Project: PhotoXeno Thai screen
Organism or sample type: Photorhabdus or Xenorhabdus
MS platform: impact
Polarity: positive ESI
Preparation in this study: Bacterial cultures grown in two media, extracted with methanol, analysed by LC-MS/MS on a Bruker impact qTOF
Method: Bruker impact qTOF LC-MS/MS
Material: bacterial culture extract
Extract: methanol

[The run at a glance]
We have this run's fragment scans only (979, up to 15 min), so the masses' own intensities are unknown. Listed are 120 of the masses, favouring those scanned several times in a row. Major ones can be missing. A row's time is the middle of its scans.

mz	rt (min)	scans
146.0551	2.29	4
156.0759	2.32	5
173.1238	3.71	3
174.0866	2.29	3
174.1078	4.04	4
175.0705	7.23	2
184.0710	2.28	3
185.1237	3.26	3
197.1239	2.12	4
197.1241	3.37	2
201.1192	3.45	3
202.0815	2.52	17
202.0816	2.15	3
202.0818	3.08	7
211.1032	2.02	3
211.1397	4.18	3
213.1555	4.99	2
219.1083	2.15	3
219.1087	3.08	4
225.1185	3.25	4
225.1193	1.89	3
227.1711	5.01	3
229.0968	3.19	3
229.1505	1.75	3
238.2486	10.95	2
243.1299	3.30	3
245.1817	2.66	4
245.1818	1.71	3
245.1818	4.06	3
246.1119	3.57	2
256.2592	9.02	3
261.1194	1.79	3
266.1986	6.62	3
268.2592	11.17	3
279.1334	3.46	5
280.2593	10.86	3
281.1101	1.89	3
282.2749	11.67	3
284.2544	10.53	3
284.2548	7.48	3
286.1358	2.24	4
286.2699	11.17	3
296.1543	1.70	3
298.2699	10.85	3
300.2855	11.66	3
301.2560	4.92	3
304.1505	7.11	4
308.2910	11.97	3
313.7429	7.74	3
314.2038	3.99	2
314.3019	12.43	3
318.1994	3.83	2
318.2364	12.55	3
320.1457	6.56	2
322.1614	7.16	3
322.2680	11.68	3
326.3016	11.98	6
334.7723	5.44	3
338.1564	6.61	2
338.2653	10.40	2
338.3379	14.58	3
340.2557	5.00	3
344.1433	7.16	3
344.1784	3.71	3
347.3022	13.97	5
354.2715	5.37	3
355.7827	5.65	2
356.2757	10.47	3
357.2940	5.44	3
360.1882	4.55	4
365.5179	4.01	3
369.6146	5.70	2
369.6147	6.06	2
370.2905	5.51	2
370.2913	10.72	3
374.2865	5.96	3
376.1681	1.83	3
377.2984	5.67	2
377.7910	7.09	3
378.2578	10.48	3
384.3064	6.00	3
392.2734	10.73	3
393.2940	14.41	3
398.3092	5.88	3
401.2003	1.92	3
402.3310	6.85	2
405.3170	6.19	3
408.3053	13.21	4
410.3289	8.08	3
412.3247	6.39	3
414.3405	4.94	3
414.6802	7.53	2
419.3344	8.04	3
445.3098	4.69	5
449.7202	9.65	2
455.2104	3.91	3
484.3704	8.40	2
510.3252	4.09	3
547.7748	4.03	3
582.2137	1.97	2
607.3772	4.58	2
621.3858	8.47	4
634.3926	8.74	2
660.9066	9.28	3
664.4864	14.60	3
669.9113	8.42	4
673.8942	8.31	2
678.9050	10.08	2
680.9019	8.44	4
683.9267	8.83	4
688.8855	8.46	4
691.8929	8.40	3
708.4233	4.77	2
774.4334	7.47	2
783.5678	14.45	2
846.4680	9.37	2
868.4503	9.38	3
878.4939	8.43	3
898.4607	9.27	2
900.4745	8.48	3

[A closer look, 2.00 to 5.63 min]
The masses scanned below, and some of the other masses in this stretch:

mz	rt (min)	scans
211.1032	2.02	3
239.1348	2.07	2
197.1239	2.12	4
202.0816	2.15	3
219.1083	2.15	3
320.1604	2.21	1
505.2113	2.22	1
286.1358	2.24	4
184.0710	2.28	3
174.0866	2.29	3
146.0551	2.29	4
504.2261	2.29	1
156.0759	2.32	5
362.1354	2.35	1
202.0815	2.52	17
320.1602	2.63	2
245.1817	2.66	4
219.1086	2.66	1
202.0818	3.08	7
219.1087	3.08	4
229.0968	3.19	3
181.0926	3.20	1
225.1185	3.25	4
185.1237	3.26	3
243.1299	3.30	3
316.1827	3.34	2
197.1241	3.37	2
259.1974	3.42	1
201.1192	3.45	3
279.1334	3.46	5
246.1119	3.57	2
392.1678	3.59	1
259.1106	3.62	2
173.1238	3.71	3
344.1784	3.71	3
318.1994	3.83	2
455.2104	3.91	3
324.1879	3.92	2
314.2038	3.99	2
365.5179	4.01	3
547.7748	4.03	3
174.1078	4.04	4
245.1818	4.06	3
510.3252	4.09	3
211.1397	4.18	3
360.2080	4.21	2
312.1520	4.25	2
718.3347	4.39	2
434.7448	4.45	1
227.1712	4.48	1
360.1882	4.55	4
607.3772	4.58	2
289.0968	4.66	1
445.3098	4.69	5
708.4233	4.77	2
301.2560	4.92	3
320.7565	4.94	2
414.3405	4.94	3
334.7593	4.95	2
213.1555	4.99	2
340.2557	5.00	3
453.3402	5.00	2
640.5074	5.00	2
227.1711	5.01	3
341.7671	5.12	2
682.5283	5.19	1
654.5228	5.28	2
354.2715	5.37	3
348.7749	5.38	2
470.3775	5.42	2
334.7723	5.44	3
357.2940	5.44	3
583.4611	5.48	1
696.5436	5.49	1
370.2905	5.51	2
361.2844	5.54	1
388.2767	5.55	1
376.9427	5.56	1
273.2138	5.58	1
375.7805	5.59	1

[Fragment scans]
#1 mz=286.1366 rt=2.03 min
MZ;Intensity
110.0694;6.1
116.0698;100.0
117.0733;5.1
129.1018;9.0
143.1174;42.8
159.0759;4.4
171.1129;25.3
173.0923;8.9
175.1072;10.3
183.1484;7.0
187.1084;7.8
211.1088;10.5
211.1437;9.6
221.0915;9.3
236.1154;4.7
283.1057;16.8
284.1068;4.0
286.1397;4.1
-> Assigned product ions: 187.1084 C11H16NaO+, 175.1072 C10H16NaO+, 173.0923 C10H14NaO+, 159.0759 C9H12NaO+, 116.0698 C5H10NO2+. Ion formula probably C15H21NNaO3+.

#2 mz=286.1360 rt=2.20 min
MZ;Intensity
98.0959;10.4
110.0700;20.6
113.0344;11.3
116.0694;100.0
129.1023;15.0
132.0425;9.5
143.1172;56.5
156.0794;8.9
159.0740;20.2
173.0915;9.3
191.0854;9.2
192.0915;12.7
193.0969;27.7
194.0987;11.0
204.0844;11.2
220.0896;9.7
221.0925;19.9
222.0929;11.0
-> Small ions: 116.0694 C5H10NO2+, 98.0959 C6H12N+.

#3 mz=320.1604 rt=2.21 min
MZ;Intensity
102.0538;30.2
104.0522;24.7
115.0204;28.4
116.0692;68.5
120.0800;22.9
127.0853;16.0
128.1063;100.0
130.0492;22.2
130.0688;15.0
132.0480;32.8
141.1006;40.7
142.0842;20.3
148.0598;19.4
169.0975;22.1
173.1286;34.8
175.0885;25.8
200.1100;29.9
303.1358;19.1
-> Mass differences fit NH3 to 303.1358. Tentative formulas, best first: C13H26N3O4S+, score 0.57. If right, neutral C13H25N3O4S, [M+H]+. Assuming C13H26N3O4S+: peaks explained: 141.1006 C7H13N2O+, 128.1063 C7H14NO+, 116.0692 C5H10NO2+.

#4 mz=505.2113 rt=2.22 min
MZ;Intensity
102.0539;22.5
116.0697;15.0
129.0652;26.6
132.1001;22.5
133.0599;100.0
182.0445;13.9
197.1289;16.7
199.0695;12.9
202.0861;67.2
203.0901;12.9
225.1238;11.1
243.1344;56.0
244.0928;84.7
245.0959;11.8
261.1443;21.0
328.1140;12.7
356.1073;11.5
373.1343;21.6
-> C20H33N4O11+; most likely C20H32N4O11 as [M+H]+. No structure assigned. A better scan would help confirm this.

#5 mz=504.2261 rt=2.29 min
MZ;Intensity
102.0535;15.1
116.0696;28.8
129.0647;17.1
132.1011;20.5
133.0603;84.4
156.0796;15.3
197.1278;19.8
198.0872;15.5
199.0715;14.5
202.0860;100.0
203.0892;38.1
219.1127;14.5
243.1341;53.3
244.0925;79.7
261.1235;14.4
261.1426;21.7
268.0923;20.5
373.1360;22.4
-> Fragments: 261.1426 C11H21N2O5+, 202.0860 C12H12NO2+, 133.0603 C4H9N2O3+, 116.0696 C5H10NO2+. C20H34N5O10+; most likely C20H33N5O10 as [M+H]+. No structure assigned.

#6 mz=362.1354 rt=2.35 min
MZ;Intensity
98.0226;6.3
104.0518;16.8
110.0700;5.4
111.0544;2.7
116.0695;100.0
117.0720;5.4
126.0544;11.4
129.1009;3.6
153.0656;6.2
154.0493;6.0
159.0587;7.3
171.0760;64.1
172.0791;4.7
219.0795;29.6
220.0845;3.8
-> Peaks explained: 219.0795 C8H15N2O3S+, 171.0760 C7H11N2O3+, 116.0695 C5H10NO2+, 104.0518 C4H10NS+. Tentatively Asp-Met-Pro, CSCCC(NC(=O)C(N)CC(=O)O)C(=O)N1CCCC1C(=O)O or a related isomer (C14H23N3O6S, [M+H]+).
Candidates for C14H23N3O6S [M+H]+, with the chance of each: Asp-Met-Pro, CSCCC(NC(=O)C(N)CC(=O)O)C(=O)N1CCCC1C(=O)O 0.41; Met-Asp-Pro, CSCCC(N)C(=O)NC(CC(=O)O)C(=O)N1CCCC1C(=O)O 0.04; something else 0.55

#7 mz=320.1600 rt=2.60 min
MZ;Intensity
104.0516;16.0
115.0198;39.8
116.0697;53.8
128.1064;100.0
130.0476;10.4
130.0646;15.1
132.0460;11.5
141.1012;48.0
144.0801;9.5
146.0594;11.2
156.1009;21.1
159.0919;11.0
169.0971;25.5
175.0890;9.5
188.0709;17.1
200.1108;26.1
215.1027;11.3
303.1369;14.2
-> Tentative formulas, best first: C13H26N3O4S+, score 0.61. If right, neutral C13H25N3O4S, [M+H]+. Assuming C13H26N3O4S+: assigned ions: 200.1108 C10H18NOS+, 169.0971 C8H13N2O2+, 141.1012 C7H13N2O+, 128.1064 C7H14NO+, 116.0697 C5H10NO2+, 115.0198 C5H7OS+.

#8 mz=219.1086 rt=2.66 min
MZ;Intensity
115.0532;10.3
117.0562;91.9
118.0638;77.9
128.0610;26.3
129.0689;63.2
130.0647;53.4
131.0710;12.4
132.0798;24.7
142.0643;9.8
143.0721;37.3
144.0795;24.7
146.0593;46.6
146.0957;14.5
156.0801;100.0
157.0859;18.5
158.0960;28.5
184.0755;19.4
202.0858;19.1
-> Fragment formulas: 156.0801 C11H10N+, 130.0647 C9H8N+, 129.0689 C10H9+, 118.0638 C8H8N+. C12H15N2O2+; most likely C12H14N2O2 as [M+H]+. No structure assigned.

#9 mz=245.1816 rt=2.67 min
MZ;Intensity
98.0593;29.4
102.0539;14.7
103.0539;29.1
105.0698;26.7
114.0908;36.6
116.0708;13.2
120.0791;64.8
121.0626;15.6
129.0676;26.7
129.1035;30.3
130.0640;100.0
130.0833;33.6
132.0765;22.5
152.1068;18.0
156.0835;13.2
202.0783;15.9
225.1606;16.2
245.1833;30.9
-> Tentative formulas, best first: C12H25N2O3+, score 0.10.

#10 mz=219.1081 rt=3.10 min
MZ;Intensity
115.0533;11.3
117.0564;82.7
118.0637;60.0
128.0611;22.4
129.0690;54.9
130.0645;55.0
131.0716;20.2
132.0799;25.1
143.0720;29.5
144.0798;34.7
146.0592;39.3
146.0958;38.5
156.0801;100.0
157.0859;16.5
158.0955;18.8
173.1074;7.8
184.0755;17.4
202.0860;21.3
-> C12H15N2O2+; most likely C12H14N2O2 as [M+H]+. No structure assigned.

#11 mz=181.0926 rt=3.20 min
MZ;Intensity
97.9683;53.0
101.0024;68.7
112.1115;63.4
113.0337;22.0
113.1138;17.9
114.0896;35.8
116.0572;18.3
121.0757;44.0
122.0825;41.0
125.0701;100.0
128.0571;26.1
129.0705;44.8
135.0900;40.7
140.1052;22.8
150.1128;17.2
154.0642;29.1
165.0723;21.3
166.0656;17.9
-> Small ions: 112.1115 C7H14N+.

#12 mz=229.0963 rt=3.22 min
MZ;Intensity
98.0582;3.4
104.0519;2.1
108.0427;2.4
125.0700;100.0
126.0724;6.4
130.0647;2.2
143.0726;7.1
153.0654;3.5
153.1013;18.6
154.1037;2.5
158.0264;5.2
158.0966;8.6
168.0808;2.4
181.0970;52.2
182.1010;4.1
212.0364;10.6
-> Assigned product ions: 181.0970 C9H13N2O2+, 125.0700 C6H9N2O+. Tentatively cyclo(methionylpropyl), CSCCC1NC(=O)C2CCCN2C1=O or a related isomer (C10H16N2O2S, [M+H]+).

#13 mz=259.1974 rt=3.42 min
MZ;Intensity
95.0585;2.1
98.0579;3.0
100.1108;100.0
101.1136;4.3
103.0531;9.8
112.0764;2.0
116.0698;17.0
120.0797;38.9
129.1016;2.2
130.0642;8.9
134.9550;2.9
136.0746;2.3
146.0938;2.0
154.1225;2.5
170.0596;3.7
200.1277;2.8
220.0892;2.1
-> Small ions: 100.1108 C6H14N+. Tentative formulas, best first: C13H27N2O3+, score 0.16.

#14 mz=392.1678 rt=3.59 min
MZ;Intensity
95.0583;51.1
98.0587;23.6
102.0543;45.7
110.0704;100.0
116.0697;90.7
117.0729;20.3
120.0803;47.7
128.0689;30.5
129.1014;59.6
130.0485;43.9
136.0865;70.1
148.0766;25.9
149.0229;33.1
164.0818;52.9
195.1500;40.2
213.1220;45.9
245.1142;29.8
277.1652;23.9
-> Small ions: 116.0697 C5H10NO2+, 102.0543 C4H8NO2+.

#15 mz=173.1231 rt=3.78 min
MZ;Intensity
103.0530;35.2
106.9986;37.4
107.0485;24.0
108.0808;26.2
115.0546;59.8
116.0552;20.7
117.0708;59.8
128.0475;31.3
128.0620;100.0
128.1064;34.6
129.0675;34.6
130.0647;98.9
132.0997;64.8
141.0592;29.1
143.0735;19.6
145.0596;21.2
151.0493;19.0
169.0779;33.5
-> No annotation.

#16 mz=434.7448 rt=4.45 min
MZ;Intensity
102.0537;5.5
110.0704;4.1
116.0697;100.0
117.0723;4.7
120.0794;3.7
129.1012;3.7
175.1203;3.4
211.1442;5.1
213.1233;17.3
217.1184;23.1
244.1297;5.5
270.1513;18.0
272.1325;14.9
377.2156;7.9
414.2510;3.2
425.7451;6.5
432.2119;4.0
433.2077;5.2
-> Small ions: 116.0697 C5H10NO2+, 102.0537 C4H8NO2+.

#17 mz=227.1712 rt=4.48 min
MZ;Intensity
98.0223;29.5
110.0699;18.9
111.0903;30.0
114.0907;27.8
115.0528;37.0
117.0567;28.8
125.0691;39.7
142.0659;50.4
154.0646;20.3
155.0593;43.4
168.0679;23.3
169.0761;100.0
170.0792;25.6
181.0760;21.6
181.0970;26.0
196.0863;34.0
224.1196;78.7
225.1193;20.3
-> Unknown.

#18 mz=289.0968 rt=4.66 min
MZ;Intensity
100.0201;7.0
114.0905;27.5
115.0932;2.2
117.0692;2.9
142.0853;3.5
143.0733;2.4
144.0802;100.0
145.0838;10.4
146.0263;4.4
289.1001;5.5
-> Fragments: 146.0263 C5H8NO2S+, 144.0802 C10H10N+, 114.0905 C6H12NO+, 100.0201 C4H6NS+. C15H17N2O2S+ fits the precursor's mass; [M+H]+ of C15H16N2O2S. Structure not assigned.

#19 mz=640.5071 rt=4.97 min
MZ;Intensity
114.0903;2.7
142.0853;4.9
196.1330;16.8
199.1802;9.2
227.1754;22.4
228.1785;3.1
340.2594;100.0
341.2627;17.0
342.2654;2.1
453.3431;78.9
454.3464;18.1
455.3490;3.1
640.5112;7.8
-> Peaks explained: 453.3431 C24H45N4O4+, 199.1802 C11H23N2O+, 196.1330 C11H18NO2+, 142.0853 C7H12NO2+. C33H66N7O5+; most likely C33H65N7O5 as [M+H]+. No structure assigned.

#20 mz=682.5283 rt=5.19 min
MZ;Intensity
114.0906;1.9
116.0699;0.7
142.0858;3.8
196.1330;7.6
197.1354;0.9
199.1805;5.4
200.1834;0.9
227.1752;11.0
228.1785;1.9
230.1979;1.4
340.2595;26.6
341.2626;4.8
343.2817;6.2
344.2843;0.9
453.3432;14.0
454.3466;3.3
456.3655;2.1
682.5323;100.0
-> Fragment formulas: 227.1752 C12H23N2O2+, 196.1330 C11H18NO2+. C34H68N9O5+; most likely C34H67N9O5 as [M+H]+. No structure assigned. Likely class: Carboxylic acids and derivatives.

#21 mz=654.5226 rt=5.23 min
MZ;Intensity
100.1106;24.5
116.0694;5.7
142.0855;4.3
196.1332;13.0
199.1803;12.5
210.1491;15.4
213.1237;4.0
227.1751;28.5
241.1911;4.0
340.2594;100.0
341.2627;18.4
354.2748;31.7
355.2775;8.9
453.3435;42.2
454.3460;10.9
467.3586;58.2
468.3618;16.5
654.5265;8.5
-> Small ions: 116.0694 C5H10NO2+, 100.1106 C6H14N+.

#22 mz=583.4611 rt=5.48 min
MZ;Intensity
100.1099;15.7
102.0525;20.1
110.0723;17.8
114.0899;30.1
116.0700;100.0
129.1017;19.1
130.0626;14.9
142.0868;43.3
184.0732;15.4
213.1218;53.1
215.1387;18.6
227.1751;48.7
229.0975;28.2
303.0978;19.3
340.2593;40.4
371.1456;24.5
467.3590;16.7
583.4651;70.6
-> Small ions: 116.0700 C5H10NO2+, 102.0525 C4H8NO2+, 100.1099 C6H14N+.

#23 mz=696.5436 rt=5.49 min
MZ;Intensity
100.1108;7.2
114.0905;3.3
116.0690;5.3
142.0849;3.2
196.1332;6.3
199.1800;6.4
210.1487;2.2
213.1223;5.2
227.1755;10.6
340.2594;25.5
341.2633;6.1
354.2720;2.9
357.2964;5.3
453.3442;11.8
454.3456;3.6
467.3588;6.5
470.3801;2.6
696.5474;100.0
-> Ion formula probably C35H70N9O5+.

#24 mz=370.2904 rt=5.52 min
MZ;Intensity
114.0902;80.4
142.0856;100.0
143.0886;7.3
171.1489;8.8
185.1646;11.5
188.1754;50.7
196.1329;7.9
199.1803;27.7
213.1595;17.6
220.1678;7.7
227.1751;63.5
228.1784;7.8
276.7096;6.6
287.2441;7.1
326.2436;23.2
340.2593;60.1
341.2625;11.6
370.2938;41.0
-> Assigned ions: 142.0856 C7H12NO2+, 114.0902 C6H12NO+. Ion formula probably C21H40NO4+.

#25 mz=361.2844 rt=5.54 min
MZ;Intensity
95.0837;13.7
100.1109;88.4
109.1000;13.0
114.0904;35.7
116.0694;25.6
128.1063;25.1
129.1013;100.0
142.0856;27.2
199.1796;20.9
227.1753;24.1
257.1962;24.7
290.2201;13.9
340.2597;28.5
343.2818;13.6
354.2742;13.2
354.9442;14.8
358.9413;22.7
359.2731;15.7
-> Small ions: 116.0694 C5H10NO2+, 100.1109 C6H14N+. Tentative formulas, best first: C22H37N2O2+, score 0.16.

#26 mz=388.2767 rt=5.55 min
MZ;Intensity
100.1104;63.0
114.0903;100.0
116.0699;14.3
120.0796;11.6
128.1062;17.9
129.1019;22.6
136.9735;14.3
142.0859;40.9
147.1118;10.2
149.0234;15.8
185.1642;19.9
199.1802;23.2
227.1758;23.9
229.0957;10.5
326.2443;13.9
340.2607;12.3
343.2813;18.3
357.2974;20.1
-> C19H38N3O5+; most likely C19H37N3O5 as [M+H]+. No structure assigned. A better scan would help confirm this.
Candidates for C19H37N3O5 [M+H]+, with the chance of each: CCCCCC(O)CC(=O)NC(C(=O)NC(CCCCN)C(=O)O)C(C)C (in silico) 0.14; something else 0.86

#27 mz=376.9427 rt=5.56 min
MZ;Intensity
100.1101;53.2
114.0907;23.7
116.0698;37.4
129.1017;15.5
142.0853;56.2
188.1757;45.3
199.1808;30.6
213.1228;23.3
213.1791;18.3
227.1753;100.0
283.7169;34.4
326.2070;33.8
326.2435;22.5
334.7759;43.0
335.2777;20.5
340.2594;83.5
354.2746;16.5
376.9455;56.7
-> Small ions: 116.0698 C5H10NO2+, 100.1101 C6H14N+.

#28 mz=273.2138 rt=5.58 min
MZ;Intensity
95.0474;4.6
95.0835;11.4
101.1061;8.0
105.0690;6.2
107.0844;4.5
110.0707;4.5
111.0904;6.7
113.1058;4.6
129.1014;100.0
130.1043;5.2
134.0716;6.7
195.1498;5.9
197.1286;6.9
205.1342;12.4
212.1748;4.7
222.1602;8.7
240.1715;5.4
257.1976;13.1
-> Small ions: 101.1061 C5H13N2+. Tentative formulas, best first: C14H29N2O3+, score 0.19.

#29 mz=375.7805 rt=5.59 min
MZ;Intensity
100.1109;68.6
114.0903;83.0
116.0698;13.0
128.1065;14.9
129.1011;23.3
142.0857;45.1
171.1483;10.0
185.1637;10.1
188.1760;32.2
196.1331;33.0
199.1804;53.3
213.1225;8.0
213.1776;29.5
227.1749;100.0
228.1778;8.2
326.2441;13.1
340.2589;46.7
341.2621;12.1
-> Small ions: 116.0698 C5H10NO2+, 100.1109 C6H14N+.

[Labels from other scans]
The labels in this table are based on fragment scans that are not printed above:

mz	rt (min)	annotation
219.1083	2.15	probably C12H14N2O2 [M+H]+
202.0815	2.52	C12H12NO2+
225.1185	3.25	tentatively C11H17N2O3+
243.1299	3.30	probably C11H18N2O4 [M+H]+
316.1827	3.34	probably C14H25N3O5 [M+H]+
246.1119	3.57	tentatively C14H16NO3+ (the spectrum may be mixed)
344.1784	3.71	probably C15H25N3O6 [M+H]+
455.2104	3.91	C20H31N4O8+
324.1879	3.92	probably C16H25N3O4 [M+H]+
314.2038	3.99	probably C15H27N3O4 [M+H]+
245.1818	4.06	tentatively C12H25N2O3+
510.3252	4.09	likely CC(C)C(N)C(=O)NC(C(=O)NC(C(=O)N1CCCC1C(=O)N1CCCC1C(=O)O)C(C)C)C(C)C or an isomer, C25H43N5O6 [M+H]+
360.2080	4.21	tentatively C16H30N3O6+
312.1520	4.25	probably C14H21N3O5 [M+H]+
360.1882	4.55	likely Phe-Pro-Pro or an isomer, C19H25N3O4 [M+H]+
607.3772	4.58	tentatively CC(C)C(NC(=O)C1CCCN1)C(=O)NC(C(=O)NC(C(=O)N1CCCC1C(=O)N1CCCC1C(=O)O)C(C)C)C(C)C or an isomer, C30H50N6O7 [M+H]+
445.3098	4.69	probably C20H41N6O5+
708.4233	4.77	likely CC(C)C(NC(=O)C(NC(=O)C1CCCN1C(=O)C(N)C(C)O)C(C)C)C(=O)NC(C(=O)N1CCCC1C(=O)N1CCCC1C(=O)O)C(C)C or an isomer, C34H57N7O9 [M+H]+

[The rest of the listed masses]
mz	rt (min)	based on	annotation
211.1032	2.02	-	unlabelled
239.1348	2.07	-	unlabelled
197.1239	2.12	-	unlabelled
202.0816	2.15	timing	probably [M+H-NH3]+ of the molecule that gives 219.1083 (C12H14N2O2)
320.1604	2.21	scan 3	unlabelled
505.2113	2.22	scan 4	probably C20H32N4O11 [M+H]+
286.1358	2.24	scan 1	tentatively C15H21NNaO3+
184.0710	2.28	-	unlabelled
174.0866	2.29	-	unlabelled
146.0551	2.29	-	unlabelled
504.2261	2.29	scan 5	probably C20H33N5O10 [M+H]+
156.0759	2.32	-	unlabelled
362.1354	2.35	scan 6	tentatively Asp-Met-Pro or an isomer, C14H23N3O6S [M+H]+
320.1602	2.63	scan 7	unlabelled
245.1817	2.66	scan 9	unlabelled
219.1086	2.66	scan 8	probably C12H14N2O2 [M+H]+
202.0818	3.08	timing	probably [M+H-NH3]+ of the molecule that gives 219.1087 (C12H14N2O2)
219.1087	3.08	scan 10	probably C12H14N2O2 [M+H]+
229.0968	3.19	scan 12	tentatively cyclo(methionylpropyl) or an isomer, C10H16N2O2S [M+H]+
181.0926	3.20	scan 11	unlabelled
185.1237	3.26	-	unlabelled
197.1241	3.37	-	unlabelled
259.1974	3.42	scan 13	unlabelled
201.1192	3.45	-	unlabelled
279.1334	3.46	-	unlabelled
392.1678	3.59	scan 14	unlabelled
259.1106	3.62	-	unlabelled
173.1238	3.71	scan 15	unlabelled
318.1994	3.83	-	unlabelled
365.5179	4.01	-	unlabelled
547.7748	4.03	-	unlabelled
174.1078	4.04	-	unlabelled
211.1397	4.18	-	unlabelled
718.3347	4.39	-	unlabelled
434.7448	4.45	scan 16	unlabelled
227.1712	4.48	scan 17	unlabelled
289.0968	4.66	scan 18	probably C15H16N2O2S [M+H]+
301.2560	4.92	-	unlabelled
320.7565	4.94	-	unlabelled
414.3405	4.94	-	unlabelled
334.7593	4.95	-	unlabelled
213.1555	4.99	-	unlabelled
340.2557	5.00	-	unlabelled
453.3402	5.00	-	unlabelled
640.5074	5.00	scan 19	probably C33H65N7O5 [M+H]+
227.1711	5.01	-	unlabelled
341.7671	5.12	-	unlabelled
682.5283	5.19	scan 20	probably C34H67N9O5 [M+H]+
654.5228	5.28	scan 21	unlabelled
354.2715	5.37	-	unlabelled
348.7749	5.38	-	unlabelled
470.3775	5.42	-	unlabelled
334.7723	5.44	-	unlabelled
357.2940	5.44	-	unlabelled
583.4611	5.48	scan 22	unlabelled
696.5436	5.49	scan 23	tentatively C35H70N9O5+
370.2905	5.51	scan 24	tentatively C21H40NO4+
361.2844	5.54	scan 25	unlabelled
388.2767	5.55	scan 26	probably C19H37N3O5 [M+H]+
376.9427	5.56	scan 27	unlabelled
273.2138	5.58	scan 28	unlabelled
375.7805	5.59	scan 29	unlabelled

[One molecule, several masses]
- At 2.15 min, 2 masses probably come from one molecule, C12H14N2O2: 219.1083 [M+H]+ and 202.0816 [M+H-NH3]+.
- At 3.08 min, 2 masses probably come from one molecule, C12H14N2O2: 219.1087 [M+H]+ and 202.0818 [M+H-NH3]+.